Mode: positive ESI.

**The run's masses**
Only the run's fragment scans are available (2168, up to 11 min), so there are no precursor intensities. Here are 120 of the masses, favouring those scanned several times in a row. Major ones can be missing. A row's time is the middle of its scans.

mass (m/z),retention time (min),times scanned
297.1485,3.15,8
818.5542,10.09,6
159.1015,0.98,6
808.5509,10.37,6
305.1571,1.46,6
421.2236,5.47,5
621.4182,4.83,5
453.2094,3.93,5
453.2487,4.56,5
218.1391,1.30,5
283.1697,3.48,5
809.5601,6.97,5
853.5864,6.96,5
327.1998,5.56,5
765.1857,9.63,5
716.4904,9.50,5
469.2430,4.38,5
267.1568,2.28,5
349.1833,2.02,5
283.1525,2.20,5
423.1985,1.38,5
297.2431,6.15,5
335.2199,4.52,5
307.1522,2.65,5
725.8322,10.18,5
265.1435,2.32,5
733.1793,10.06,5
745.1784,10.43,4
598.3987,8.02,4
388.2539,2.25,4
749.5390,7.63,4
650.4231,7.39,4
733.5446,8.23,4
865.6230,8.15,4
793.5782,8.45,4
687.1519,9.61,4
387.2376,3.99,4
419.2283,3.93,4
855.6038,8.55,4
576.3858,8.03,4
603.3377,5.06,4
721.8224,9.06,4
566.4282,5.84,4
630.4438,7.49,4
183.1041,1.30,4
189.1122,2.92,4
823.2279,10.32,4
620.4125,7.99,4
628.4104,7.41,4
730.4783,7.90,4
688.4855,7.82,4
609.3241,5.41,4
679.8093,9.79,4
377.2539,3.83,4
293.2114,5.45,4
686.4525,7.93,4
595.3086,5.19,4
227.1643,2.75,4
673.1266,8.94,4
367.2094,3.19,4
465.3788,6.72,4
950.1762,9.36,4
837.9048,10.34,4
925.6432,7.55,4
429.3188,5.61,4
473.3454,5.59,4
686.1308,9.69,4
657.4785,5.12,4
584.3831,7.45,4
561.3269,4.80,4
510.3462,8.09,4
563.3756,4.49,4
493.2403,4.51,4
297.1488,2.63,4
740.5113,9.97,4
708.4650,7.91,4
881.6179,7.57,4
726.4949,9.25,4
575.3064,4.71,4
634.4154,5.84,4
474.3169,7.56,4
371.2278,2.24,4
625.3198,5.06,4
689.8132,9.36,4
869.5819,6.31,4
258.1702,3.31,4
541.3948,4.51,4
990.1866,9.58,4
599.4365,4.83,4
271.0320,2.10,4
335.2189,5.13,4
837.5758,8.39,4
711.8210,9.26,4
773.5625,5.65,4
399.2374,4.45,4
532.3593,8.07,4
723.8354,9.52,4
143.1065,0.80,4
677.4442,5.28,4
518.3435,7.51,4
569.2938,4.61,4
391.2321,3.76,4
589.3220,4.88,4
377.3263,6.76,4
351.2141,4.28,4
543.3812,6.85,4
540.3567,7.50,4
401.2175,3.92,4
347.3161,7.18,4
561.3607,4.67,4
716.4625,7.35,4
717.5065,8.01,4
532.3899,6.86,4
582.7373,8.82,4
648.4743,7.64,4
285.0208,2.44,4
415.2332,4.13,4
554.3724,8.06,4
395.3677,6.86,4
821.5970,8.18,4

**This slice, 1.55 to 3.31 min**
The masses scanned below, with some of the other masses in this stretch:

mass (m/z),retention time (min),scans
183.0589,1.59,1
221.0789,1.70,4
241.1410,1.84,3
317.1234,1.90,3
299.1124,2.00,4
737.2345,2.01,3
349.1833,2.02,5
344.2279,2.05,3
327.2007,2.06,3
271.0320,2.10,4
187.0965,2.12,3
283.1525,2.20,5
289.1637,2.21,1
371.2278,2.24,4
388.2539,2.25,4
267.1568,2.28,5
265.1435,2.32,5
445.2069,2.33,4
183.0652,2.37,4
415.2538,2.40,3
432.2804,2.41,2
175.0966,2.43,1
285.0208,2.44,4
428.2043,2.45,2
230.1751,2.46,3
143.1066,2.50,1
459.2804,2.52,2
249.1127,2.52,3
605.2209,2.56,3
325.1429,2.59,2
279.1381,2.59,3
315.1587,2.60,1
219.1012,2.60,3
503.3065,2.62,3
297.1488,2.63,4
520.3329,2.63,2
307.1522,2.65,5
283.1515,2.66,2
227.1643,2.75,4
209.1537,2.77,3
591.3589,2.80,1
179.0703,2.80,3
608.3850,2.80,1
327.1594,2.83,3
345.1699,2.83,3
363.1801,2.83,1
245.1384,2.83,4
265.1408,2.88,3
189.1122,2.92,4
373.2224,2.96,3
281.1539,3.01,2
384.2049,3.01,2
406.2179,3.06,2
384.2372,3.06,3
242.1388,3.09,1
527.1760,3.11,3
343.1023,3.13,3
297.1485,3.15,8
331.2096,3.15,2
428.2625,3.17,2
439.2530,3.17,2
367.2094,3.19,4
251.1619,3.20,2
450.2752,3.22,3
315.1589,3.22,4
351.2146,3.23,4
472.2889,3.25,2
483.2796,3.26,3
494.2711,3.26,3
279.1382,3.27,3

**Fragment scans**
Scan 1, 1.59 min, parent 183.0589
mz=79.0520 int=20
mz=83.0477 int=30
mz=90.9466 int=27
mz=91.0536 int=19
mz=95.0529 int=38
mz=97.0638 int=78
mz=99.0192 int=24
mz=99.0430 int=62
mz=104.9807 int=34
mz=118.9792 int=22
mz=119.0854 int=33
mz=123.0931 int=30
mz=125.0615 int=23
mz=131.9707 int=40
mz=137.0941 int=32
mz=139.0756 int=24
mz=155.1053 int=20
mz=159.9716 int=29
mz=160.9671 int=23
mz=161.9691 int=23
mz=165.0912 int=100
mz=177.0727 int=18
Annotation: Low-mass fragments fit 119.0854 C9H11+, 91.0536 C7H7+. Often a marker: 91.0536 (benzyl or tropylium); isomers are possible. Formula: undetermined. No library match.

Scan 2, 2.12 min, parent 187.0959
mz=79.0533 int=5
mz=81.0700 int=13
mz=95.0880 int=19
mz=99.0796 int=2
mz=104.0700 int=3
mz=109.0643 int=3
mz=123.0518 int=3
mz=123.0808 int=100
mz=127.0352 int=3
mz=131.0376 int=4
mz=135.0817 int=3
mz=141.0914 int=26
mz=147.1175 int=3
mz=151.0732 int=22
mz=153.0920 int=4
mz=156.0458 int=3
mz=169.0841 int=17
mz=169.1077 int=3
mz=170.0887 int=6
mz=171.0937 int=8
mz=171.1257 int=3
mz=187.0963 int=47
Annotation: C9H15O4+; most likely C9H14O4 as [M+H]+. No structure assigned. Confidence 0.95.
Assigned peaks: 79.0533 C6H7+ (loss of C3H8O4) | 81.0700 C6H9+ (loss of C3H6O4) | 123.0808 C8H11O+ (loss of CH2O2 + H2O) | 141.0914 C8H13O2+ (loss of CH2O2) | 187.0963 C9H15O4+ (precursor)
Ranked candidates for C9H14O4 [M+H]+: 0.06 3-(7-oxooxepan-2-yl)propanoic acid, O=C(O)CCC1CCCCC(=O)O1 | 0.94 not listed

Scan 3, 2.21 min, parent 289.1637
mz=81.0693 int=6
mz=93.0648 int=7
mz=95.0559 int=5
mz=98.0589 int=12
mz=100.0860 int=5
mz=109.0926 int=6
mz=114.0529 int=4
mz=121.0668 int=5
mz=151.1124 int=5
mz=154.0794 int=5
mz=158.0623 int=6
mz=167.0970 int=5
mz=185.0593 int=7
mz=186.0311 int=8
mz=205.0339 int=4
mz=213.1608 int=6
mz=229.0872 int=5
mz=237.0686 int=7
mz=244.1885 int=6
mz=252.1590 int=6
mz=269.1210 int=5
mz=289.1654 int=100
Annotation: Low-mass fragments fit 81.0693 C6H9+. Formula: undetermined. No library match.

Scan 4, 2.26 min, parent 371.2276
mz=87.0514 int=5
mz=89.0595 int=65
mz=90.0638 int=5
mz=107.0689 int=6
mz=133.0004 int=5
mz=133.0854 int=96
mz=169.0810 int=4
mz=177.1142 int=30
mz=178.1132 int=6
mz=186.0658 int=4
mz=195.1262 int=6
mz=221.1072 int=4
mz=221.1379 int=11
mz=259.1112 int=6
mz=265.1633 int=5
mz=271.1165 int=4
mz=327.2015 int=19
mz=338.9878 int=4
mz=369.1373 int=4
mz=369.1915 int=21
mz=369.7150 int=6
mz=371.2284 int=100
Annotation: Ion formula C16H35O9+; adduct and structure open. Confidence 0.99.
Assigned peaks: 89.0595 C4H9O2+ | 133.0854 C6H13O3+ | 221.1379 C10H21O5+ (loss of C6H14O4) | 265.1633 C12H25O6+ (loss of C4H10O3) | 327.2015 C14H31O8+ (loss of C2H4O) | 371.2284 C16H35O9+ (precursor)

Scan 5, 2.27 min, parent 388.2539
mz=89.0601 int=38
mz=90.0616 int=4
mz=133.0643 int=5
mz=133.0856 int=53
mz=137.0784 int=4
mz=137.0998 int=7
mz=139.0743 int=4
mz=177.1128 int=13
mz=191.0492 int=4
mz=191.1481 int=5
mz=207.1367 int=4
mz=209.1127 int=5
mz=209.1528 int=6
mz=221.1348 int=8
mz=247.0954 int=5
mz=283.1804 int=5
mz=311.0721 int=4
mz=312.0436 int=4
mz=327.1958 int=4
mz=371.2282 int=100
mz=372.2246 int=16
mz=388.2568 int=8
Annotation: [M+NH4]+ of C16H34O9, probably Octaethylene glycol, OCCOCCOCCOCCOCCOCCOCCOCCO. Confidence 0.87. Likely class: Organooxygen compounds.
Assigned peaks: 89.0601 C4H9O2+ | 133.0643 C9H9O+ | 133.0856 C6H13O3+ | 177.1128 C8H17O4+ | 209.1528 C13H21O2+ | 371.2282 C16H35O9+ (loss of NH3) | 388.2568 C16H38NO9+ (precursor)
Ranked candidates for C16H34O9 [M+NH4]+: 0.87 Octaethylene glycol, OCCOCCOCCOCCOCCOCCOCCOCCO | 0.13 not listed

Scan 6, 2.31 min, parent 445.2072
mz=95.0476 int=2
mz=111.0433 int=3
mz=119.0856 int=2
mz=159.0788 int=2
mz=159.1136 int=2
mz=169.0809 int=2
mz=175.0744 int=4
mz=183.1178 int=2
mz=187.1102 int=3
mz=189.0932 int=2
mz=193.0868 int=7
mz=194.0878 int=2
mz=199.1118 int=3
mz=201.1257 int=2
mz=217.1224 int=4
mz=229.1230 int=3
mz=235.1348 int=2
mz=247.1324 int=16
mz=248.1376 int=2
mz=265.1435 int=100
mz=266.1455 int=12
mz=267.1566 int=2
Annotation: C21H32O10, [M+H]+, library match (level 2). SMILES CC(C=CC1(O)C2(C)COC1(C)CC(OC1OC(CO)C(O)C(O)C1O)C2)=CC(=O)O Isomers are not excluded.
Assigned peaks: 111.0433 C6H7O2+ | 199.1118 C14H15O+ | 217.1224 C14H17O2+ | 229.1230 C15H17O2+ | 247.1324 C15H19O3+ (loss of C6H14O7) | 265.1435 C15H21O4+ (loss of C6H12O6)

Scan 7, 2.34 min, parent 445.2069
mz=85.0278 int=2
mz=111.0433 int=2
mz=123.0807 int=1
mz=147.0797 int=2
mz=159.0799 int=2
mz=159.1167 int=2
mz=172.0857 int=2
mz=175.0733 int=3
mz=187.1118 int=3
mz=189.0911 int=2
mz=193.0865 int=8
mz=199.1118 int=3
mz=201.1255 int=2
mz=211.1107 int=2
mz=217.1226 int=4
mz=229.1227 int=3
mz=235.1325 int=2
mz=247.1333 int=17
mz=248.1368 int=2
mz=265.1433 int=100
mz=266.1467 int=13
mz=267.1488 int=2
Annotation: Level 2: C21H32O10 | [M+H]+ | OCC1OC(OC2CC3(C)COC(C)(C2)C3(O)C=CC(C)=CC(=O)O)C(O)C(O)C1O Regioisomers cannot be ruled out by MS2. Class: Lipids and lipid-like molecules > Prenol lipids.
Assigned peaks: 85.0278 C4H5O2+ | 111.0433 C6H7O2+ | 187.1118 C13H15O+ | 193.0865 C11H13O3+ | 199.1118 C14H15O+ | 211.1107 C15H15O+ | 217.1226 C14H17O2+ | 229.1227 C15H17O2+ | 235.1325 C14H19O3+ | 247.1333 C15H19O3+ (loss of C6H14O7) | 265.1433 C15H21O4+ (loss of C6H12O6)

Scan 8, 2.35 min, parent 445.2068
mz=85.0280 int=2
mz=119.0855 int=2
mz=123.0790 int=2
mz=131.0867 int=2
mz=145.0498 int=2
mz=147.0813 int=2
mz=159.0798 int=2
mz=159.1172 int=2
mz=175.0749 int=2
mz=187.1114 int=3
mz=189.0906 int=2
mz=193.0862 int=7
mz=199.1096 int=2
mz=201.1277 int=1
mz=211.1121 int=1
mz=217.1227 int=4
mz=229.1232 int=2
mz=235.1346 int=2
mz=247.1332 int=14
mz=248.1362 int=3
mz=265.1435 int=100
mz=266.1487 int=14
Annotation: Level 2: C21H32O10 | [M+H]+ | CC(C=CC1(O)C2(C)COC1(C)CC(OC1OC(CO)C(O)C(O)C1O)C2)=CC(=O)O Stereochemistry is not determined.
Assigned peaks: 85.0280 C4H5O2+ | 187.1114 C13H15O+ | 193.0862 C11H13O3+ | 211.1121 C15H15O+ | 217.1227 C14H17O2+ | 247.1332 C15H19O3+ (loss of C6H14O7) | 265.1435 C15H21O4+ (loss of C6H12O6)

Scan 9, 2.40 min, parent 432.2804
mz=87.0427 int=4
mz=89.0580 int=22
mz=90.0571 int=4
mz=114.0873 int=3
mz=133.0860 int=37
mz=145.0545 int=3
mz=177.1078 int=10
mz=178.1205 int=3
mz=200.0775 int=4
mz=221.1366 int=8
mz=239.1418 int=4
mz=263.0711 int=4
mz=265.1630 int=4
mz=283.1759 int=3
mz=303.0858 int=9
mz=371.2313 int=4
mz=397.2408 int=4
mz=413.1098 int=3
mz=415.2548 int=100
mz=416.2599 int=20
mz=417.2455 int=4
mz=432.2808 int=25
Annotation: Ion formula C18H42NO10+; adduct and structure open. This ion alone may not settle the call. Confidence 0.92.
Assigned peaks: 133.0860 C6H13O3+ | 415.2548 C18H39O10+ (loss of NH3) | 432.2808 C18H42NO10+ (precursor)

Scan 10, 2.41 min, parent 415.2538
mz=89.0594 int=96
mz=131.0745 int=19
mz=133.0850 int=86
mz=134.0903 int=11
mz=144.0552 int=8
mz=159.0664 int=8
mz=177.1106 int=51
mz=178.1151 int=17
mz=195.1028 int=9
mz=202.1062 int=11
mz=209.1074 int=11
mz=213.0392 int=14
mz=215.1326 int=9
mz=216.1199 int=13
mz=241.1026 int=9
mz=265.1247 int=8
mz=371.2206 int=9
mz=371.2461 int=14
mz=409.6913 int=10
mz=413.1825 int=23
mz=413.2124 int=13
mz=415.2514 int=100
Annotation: [M+H]+ of C18H38O10, probably Nonaethylene glycol, OCCOCCOCCOCCOCCOCCOCCOCCOCCO.

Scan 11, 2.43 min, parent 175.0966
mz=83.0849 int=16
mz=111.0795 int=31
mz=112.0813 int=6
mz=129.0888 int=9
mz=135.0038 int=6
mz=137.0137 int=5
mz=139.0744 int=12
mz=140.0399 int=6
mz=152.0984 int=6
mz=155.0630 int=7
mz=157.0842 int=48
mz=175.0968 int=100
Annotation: Ion formula C8H15O4+; adduct and structure open. This ion alone may not settle the call.

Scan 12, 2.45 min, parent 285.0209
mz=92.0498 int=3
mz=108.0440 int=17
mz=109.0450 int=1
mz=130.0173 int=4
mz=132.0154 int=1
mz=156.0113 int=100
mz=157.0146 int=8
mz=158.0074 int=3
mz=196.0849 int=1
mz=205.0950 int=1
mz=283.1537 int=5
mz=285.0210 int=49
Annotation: Sulfachloropyridazine, Nc1ccc(S(=O)(=O)Nc2ccc(Cl)nn2)cc1; C10H9ClN4O2S, [M+H]+. No standard was run. Confidence 0.91.
Assigned peaks: 108.0440 C6H6NO+ (loss of C4H4ClN3OS) | 130.0173 C4H5ClN3+ (loss of C6H5NO2S) | 156.0113 C6H6NO2S+ (loss of C4H4ClN3) | 285.0210 C10H10ClN4O2S+ (precursor)
Ranked candidates for C10H9ClN4O2S [M+H]+: 0.91 Sulfachloropyridazine, Nc1ccc(S(=O)(=O)Nc2ccc(Cl)nn2)cc1 | 0.04 Sulfaclozine, Nc1ccc(S(=O)(=O)Nc2cncc(Cl)n2)cc1 | 0.05 not listed

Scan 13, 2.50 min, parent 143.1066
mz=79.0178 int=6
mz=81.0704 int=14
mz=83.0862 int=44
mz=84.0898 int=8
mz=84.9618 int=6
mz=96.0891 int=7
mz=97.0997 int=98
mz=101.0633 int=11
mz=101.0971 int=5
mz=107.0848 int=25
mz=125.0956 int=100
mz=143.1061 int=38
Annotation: Ion formula C8H15O2+; adduct and structure open. This ion alone may not settle the call. Confidence 0.98.
Assigned peaks: 81.0704 C6H9+ (loss of C2H6O2) | 83.0862 C6H11+ (loss of C2H4O2) | 107.0848 C8H11+ (loss of 2 H2O) | 125.0956 C8H13O+ (loss of H2O) | 143.1061 C8H15O2+ (precursor)

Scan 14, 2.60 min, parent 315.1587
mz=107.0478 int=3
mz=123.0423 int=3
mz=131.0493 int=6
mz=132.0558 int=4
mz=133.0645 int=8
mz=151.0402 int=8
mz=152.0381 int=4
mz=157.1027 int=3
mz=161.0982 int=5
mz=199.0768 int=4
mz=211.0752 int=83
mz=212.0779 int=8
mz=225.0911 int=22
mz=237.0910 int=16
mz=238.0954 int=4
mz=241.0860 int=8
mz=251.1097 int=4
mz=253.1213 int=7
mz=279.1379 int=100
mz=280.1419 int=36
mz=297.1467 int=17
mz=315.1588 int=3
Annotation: Tentatively Oc1ccc2cc1Oc1ccc(cc1)CCC(O)CC(O)CC2 or a related isomer (C19H22O4, [M+H]+). Confidence 0.51.
Assigned peaks: 131.0493 C9H7O+ (loss of C10H16O3) | 133.0645 C9H9O+ (loss of C10H14O3) | 211.0752 C14H11O2+ (loss of C5H12O2) | 225.0911 C15H13O2+ (loss of C4H10O2) | 237.0910 C16H13O2+ | 241.0860 C15H13O3+ (loss of C4H10O) | 253.1213 C17H17O2+ (loss of C2H6O2) | 279.1379 C19H19O2+ (loss of 2 H2O) | 315.1588 C19H23O4+ (precursor)
Ranked candidates for C19H22O4 [M+H]+: 0.27 Oc1ccc2cc1Oc1ccc(cc1)CCC(O)CC(O)CC2 | 0.04 Oc1ccc2cc1Oc1ccc(cc1)CCCCC(O)C(O)C2 (in silico) | 0.04 Oc1ccc2cc1Oc1ccc(cc1)C(O)CCCC(O)CC2 | 0.03 Oc1ccc2cc1Oc1ccc(cc1)C(O)CC(O)CCCC2 | 0.62 not listed

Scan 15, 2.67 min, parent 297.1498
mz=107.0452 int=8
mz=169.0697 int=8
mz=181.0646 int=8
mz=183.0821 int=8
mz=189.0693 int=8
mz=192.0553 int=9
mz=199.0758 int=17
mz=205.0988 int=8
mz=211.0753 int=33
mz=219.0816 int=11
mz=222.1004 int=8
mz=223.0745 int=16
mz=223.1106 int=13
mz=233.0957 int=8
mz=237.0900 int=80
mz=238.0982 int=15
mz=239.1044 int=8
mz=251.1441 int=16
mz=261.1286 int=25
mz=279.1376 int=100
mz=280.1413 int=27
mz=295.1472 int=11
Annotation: Comes out with scan 14, and the two masses fit one molecule, C19H22O4, as [M+H]+ there and [M+H-H2O]+ here. That would make the ion C19H21O3+.
Assigned peaks: 181.0646 C13H9O+ (loss of C6H12O2) | 199.0758 C13H11O2+ (loss of C6H10O) | 211.0753 C14H11O2+ (loss of C5H10O) | 223.0745 C15H11O2+ (loss of C4H10O) | 223.1106 C16H15O+ (loss of C3H6O2) | 233.0957 C17H13O+ | 237.0900 C16H13O2+ (loss of C3H8O) | 238.0982 C16H14O2+• | 279.1376 C19H19O2+ (loss of H2O)

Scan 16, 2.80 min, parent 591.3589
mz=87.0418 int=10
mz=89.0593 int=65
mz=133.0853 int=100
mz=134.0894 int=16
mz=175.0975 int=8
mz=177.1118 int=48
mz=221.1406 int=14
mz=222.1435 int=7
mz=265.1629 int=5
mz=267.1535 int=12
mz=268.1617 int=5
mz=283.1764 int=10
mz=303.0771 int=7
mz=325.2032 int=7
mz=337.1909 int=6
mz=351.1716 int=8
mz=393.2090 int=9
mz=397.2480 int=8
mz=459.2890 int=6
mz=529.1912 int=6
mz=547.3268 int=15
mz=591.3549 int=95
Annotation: [M+H]+ of C26H54O14, probably HO-PEG13-OH, OCCOCCOCCOCCOCCOCCOCCOCCOCCOCCOCCOCCOCCO. Confidence 0.79. Likely class: Organooxygen compounds. A better scan would help confirm this.
Assigned peaks: 89.0593 C4H9O2+ | 133.0853 C6H13O3+ | 177.1118 C8H17O4+ | 591.3549 C26H55O14+ (precursor)
Ranked candidates for C26H54O14 [M+H]+: 0.79 HO-PEG13-OH, OCCOCCOCCOCCOCCOCCOCCOCCOCCOCCOCCOCCOCCO | 0.21 not listed

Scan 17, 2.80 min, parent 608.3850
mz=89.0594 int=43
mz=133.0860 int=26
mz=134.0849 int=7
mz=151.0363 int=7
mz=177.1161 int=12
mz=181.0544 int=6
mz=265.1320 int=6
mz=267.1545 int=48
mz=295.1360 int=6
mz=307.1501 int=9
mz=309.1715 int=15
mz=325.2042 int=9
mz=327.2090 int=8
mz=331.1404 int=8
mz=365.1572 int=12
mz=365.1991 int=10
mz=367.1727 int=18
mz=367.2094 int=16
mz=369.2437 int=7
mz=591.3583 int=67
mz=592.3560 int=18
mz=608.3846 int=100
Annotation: Appears at about the same time as scan 16, and together they fit one molecule, C26H54O14, as [M+H]+ there and [M+NH4]+ here. So this ion is probably C26H58NO14+.
Assigned peaks: 89.0594 C4H9O2+ | 133.0860 C6H13O3+ | 309.1715 C20H23NO2+• | 325.2042 C21H27NO2+• | 327.2090 C25H27+ | 591.3583 C26H55O14+ (loss of NH3) | 592.3560 C25H54NO14+ (loss of CH4) | 608.3846 C26H58NO14+ (precursor)

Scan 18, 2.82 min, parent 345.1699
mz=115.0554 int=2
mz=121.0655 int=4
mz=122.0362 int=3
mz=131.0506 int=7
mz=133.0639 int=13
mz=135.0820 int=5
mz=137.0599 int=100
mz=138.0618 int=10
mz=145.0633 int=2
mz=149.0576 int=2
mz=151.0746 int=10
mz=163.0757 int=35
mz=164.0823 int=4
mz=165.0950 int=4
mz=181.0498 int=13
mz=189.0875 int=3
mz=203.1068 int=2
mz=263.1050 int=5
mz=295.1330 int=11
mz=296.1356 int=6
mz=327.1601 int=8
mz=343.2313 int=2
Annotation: Ion formula C20H25O5+; adduct and structure open. Confidence 1.00. Likely class: Dibenzylbutane lignans.
Assigned peaks: 133.0639 C9H9O+ | 137.0599 C8H9O2+ | 151.0746 C9H11O2+ (loss of C11H14O3) | 163.0757 C10H11O2+ (loss of C10H14O3) | 181.0498 C9H9O4+ (loss of C11H16O) | 295.1330 C19H19O3+ | 327.1601 C20H23O4+ (loss of H2O)

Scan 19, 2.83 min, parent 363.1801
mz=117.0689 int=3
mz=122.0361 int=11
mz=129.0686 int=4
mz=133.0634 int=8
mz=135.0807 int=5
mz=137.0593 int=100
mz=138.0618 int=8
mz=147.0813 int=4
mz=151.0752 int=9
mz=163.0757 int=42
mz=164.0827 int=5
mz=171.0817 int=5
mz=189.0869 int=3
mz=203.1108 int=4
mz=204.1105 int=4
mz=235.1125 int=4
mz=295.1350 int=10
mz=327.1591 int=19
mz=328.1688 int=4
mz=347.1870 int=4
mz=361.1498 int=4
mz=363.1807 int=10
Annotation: [M+H]+ of C20H26O6, probably Secoisolariciresinol, COc1cc(CC(CO)C(CO)Cc2ccc(O)c(OC)c2)ccc1O. Confidence 0.87. Likely class: Dibenzylbutane lignans.
Assigned peaks: 122.0361 C7H6O2+• | 135.0807 C9H11O+ | 137.0593 C8H9O2+ | 147.0813 C10H11O+ | 151.0752 C9H11O2+ | 163.0757 C10H11O2+ | 327.1591 C20H23O4+ (loss of 2 H2O) | 363.1807 C20H27O6+ (precursor)
Ranked candidates for C20H26O6 [M+H]+: 0.87 Secoisolariciresinol, COc1cc(CC(CO)C(CO)Cc2ccc(O)c(OC)c2)ccc1O | 0.13 not listed

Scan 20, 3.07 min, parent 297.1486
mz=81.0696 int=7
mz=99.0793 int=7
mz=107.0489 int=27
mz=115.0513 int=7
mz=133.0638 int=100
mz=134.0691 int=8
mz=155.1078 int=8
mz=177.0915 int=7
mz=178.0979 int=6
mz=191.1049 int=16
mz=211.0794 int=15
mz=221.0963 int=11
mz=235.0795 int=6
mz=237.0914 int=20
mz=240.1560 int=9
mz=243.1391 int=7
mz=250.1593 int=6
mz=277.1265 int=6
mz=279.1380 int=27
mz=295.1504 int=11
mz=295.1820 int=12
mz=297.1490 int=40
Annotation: Ion formula C19H21O3+; adduct and structure open. Confidence 0.99.
Assigned peaks: 81.0696 C6H9+ | 107.0489 C7H7O+ (loss of C12H14O2) | 133.0638 C9H9O+ (loss of C10H12O2) | 177.0915 C11H13O2+ (loss of C8H8O) | 221.0963 C16H13O+ (loss of C3H8O2) | 237.0914 C16H13O2+ (loss of C3H8O) | 279.1380 C19H19O2+ (loss of H2O) | 297.1490 C19H21O3+ (precursor)

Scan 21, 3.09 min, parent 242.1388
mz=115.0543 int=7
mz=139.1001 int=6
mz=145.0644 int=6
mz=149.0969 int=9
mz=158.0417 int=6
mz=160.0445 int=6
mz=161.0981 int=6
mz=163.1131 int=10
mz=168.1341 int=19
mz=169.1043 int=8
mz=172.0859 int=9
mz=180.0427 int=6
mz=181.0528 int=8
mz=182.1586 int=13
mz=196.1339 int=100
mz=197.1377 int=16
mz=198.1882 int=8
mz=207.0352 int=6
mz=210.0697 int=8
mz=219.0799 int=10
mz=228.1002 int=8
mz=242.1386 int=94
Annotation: Ion formula probably C12H20NO4+. Confidence 0.85. Likely class: Carboxylic acids and derivatives.
Assigned peaks: 115.0543 C9H7+ | 145.0644 C10H9O+ | 196.1339 C11H18NO2+ (loss of CH2O2) | 242.1386 C12H20NO4+ (precursor)
Ranked candidates for C12H19NO4 [M+H]+: 0.22 CCC(C)(C)C(=O)C(=O)N1CCCC1C(=O)O | 0.78 not listed

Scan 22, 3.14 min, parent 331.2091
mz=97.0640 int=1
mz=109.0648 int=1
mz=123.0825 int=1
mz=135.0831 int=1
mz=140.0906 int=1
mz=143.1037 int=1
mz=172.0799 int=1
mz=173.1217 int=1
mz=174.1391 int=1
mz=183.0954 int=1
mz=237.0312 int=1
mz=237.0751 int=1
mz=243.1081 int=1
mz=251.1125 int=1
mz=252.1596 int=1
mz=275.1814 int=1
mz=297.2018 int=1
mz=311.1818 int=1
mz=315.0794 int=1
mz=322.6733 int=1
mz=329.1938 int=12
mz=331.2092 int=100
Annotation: Low-mass fragments fit 109.0648 C7H9O+. Ranked ion formulas (unconfirmed): C21H31OS+, score 0.18. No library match.

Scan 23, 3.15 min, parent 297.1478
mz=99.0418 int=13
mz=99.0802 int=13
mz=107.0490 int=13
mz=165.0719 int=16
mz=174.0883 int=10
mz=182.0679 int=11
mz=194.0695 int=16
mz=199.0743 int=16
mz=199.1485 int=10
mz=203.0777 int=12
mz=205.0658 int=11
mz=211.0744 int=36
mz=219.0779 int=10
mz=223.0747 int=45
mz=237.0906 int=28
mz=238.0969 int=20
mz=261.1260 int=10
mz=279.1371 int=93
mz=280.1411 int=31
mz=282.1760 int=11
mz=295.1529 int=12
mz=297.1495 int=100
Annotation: Ion formula C19H21O3+; adduct and structure open. Confidence 0.94.
Assigned peaks: 99.0802 C6H11O+ (loss of C13H10O2) | 107.0490 C7H7O+ (loss of C12H14O2) | 199.0743 C13H11O2+ (loss of C6H10O) | 199.1485 C15H19+ (loss of C4H2O3) | 211.0744 C14H11O2+ (loss of C5H10O) | 223.0747 C15H11O2+ (loss of C4H10O) | 237.0906 C16H13O2+ (loss of C3H8O) | 261.1260 C19H17O+ (loss of 2 H2O) | 279.1371 C19H19O2+ (loss of H2O) | 297.1495 C19H21O3+ (precursor)

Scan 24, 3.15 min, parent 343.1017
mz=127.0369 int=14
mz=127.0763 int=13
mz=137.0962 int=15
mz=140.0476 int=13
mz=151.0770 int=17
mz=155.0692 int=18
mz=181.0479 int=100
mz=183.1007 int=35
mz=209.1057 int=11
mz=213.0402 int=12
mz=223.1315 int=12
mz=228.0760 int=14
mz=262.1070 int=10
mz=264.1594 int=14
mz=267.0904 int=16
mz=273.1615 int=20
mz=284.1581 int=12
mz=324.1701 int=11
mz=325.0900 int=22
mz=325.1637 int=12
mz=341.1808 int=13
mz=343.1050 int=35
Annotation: Ion formula probably C15H19O9+.

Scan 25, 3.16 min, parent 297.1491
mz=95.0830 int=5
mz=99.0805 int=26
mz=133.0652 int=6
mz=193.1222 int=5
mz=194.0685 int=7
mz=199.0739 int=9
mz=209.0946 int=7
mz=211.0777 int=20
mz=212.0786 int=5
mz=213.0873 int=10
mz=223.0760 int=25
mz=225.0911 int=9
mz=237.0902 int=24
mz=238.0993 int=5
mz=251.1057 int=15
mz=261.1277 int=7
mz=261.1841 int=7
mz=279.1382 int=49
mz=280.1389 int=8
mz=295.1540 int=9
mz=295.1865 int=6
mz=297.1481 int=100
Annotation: C19H21O3+; most likely C19H20O3 as [M+H]+. No structure assigned. Confidence 0.91.
Assigned peaks: 99.0805 C6H11O+ (loss of C13H10O2) | 133.0652 C9H9O+ (loss of C10H12O2) | 193.1222 C12H17O2+ (loss of C7H4O) | 223.0760 C15H11O2+ (loss of C4H10O) | 225.0911 C15H13O2+ (loss of C4H8O) | 237.0902 C16H13O2+ (loss of C3H8O) | 238.0993 C16H14O2+• | 251.1057 C17H15O2+ (loss of C2H6O) | 261.1277 C19H17O+ (loss of 2 H2O) | 279.1382 C19H19O2+ (loss of H2O) | 297.1481 C19H21O3+ (precursor)
Ranked candidates for C19H20O3 [M+H]+: 0.16 acerogenin E, O=C1CCCCc2ccc(O)c(c2)-c2cc(ccc2O)CC1 | 0.84 not listed

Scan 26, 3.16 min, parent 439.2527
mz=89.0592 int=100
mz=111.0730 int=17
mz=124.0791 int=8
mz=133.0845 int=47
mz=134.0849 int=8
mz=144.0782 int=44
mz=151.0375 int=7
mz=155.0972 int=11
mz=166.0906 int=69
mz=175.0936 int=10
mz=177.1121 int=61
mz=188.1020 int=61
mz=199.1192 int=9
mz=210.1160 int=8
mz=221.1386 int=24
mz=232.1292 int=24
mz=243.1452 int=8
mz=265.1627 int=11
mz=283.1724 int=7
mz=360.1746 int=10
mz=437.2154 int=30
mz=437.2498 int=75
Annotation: Low-mass fragments fit 89.0592 C4H9O2+. Often a marker: 89.0592 (polyethylene glycol unit); isomers are possible. Formula: undetermined. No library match.

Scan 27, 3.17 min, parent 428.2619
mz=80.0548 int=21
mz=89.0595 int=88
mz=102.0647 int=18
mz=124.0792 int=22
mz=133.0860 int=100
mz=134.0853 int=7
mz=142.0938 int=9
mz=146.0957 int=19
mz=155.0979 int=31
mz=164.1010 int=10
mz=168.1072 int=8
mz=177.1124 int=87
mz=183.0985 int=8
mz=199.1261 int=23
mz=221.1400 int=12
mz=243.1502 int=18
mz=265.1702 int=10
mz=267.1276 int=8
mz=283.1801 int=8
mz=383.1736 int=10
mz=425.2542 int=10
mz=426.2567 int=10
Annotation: Ion formula probably C22H38NO7+. A better scan would help confirm this. Confidence 0.80.
Assigned peaks: 89.0595 C4H9O2+ | 133.0860 C6H13O3+ | 146.0957 C10H12N+ | 177.1124 C8H17O4+ | 221.1400 C13H19NO2+•

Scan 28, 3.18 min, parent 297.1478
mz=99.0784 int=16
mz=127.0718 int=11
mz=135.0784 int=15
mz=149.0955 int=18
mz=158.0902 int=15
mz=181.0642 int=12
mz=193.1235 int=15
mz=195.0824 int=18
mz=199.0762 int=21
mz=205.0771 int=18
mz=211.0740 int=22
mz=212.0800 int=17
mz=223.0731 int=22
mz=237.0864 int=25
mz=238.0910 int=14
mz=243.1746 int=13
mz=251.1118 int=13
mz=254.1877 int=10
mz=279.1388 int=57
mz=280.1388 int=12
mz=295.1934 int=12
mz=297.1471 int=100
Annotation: Ion formula probably C19H21O3+.

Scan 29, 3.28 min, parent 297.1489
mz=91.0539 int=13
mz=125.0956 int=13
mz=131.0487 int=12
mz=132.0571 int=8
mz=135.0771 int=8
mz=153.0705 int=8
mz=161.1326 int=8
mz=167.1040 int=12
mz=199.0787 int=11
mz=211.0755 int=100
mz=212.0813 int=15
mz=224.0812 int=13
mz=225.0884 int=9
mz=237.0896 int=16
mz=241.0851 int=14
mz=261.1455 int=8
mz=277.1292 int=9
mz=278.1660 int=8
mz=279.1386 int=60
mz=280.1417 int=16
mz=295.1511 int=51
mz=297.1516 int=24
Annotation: Ion formula C19H21O3+; adduct and structure open. Confidence 0.94.
Assigned peaks: 91.0539 C7H7+ | 125.0956 C8H13O+ (loss of C11H8O2) | 131.0487 C9H7O+ (loss of C10H14O2) | 153.0705 C12H9+ (loss of C7H12O3) | 161.1326 C12H17+ (loss of C7H4O3) | 211.0755 C14H11O2+ (loss of C5H10O) | 241.0851 C15H13O3+ (loss of C4H8) | 279.1386 C19H19O2+ (loss of H2O) | 297.1516 C19H21O3+ (precursor)

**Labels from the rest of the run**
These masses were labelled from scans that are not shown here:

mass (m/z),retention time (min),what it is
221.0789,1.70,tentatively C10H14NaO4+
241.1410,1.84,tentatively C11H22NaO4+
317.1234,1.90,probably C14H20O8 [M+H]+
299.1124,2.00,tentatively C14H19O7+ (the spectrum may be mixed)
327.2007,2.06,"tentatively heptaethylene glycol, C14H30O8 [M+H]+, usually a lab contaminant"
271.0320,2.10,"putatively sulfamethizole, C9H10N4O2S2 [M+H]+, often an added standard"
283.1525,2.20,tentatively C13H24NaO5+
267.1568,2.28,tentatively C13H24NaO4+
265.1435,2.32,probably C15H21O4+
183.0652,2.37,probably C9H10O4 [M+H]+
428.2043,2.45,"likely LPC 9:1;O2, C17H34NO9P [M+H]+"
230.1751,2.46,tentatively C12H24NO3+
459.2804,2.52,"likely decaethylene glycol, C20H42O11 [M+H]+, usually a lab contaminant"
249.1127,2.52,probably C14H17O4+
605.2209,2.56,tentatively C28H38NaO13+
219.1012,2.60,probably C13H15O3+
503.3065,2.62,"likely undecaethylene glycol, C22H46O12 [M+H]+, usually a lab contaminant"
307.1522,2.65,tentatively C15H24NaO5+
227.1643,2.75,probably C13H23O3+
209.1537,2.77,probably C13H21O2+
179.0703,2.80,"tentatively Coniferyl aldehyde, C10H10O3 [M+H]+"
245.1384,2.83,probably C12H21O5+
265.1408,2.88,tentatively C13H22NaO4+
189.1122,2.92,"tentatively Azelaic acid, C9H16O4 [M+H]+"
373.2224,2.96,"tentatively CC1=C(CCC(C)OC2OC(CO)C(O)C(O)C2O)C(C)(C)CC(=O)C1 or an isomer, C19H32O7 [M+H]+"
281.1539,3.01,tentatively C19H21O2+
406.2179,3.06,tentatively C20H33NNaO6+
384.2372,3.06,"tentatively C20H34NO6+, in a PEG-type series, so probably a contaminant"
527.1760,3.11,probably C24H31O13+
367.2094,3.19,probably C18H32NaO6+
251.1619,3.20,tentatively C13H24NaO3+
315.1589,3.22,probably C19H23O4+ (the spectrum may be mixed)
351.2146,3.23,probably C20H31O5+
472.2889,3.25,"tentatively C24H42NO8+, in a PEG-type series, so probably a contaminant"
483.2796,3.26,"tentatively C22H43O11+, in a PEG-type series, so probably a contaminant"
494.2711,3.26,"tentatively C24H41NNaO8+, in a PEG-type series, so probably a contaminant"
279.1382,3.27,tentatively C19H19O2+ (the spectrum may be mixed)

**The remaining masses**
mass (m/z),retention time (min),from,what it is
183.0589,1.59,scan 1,unlabelled
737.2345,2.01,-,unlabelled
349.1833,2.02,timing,"probably [M+Na]+ of the molecule that gives 327.2007 (tentatively heptaethylene glycol), usually a lab contaminant"
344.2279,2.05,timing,"probably [M+NH4]+ of the molecule that gives 327.2007 (tentatively heptaethylene glycol), usually a lab contaminant"
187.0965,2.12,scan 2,probably C9H14O4 [M+H]+
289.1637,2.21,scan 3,unlabelled
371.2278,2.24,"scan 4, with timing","probably [M+H]+ of the molecule that gives 388.2539 (likely Octaethylene glycol), usually a lab contaminant"
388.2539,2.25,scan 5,"likely Octaethylene glycol, C16H34O9 [M+NH4]+, usually a lab contaminant"
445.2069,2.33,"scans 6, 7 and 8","putatively CC(C=CC1(O)C2(C)COC1(C)CC(OC1OC(CO)C(O)C(O)C1O)C2)=CC(=O)O or an isomer, C21H32O10 [M+H]+"
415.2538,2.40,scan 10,"likely Nonaethylene glycol, C18H38O10 [M+H]+, usually a lab contaminant"
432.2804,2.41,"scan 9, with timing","probably [M+NH4]+ of the molecule that gives 415.2538 (likely Nonaethylene glycol), usually a lab contaminant"
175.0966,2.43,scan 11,probably C8H15O4+
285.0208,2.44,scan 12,"Sulfachloropyridazine, C10H9ClN4O2S [M+H]+, often an added standard"
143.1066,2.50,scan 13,probably C8H15O2+
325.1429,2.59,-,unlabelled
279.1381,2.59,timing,probably [M+H-2H2O]+ of the molecule that gives 315.1587 (tentatively Oc1ccc2cc1Oc1ccc(cc1)CCC(O)CC(O)CC2 or an isomer)
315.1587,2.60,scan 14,"tentatively Oc1ccc2cc1Oc1ccc(cc1)CCC(O)CC(O)CC2 or an isomer, C19H22O4 [M+H]+"
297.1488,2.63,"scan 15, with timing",probably [M+H-H2O]+ of the molecule that gives 315.1587 (tentatively Oc1ccc2cc1Oc1ccc(cc1)CCC(O)CC(O)CC2 or an isomer)
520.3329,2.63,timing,"probably [M+NH4]+ of the molecule that gives 503.3065 (likely undecaethylene glycol), usually a lab contaminant"
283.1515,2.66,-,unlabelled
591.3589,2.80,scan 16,"likely HO-PEG13-OH, C26H54O14 [M+H]+, usually a lab contaminant"
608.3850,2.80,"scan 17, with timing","probably [M+NH4]+ of the molecule that gives 591.3589 (likely HO-PEG13-OH), usually a lab contaminant"
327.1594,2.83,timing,probably [M+H-2H2O]+ of the molecule that gives 363.1801 (likely Secoisolariciresinol)
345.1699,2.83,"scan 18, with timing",probably [M+H-H2O]+ of the molecule that gives 363.1801 (likely Secoisolariciresinol)
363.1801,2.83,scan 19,"likely Secoisolariciresinol, C20H26O6 [M+H]+"
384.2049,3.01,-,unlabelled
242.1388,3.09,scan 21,tentatively C12H20NO4+
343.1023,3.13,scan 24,tentatively C15H19O9+
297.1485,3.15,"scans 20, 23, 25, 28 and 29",probably C19H20O3 [M+H]+
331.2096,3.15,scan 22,unlabelled
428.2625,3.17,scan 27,"tentatively C22H38NO7+, in a PEG-type series, so probably a contaminant"
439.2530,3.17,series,"probably an ethoxylated polymer, in a series 44.026 Da apart in neutral mass"
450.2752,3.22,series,"probably an ethoxylated polymer, in a series 44.026 Da apart in neutral mass"

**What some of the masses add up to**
- At 2.06 min, 3 masses probably come from one molecule, tentatively heptaethylene glycol (C14H30O8), usually a lab contaminant: 327.2007 [M+H]+, 349.1833 [M+Na]+ and 344.2279 [M+NH4]+.
- At 2.25 min, 2 masses probably come from one molecule, likely Octaethylene glycol (C16H34O9), usually a lab contaminant: 388.2539 [M+NH4]+ and 371.2278 [M+H]+.
- At 2.40 min, 2 masses probably come from one molecule, likely Nonaethylene glycol (C18H38O10), usually a lab contaminant: 415.2538 [M+H]+ and 432.2804 [M+NH4]+.
- At 2.60 min, 3 masses probably come from one molecule, tentatively Oc1ccc2cc1Oc1ccc(cc1)CCC(O)CC(O)CC2 or an isomer (C19H22O4): 315.1587 [M+H]+, 297.1488 [M+H-H2O]+ and 279.1381 [M+H-2H2O]+.
- At 2.62 min, 2 masses probably come from one molecule, likely undecaethylene glycol (C22H46O12), usually a lab contaminant: 503.3065 [M+H]+ and 520.3329 [M+NH4]+.
- At 2.80 min, 2 masses probably come from one molecule, likely HO-PEG13-OH (C26H54O14), usually a lab contaminant: 591.3589 [M+H]+ and 608.3850 [M+NH4]+.
- At 2.83 min, 3 masses probably come from one molecule, likely Secoisolariciresinol (C20H26O6): 363.1801 [M+H]+, 345.1699 [M+H-H2O]+ and 327.1594 [M+H-2H2O]+.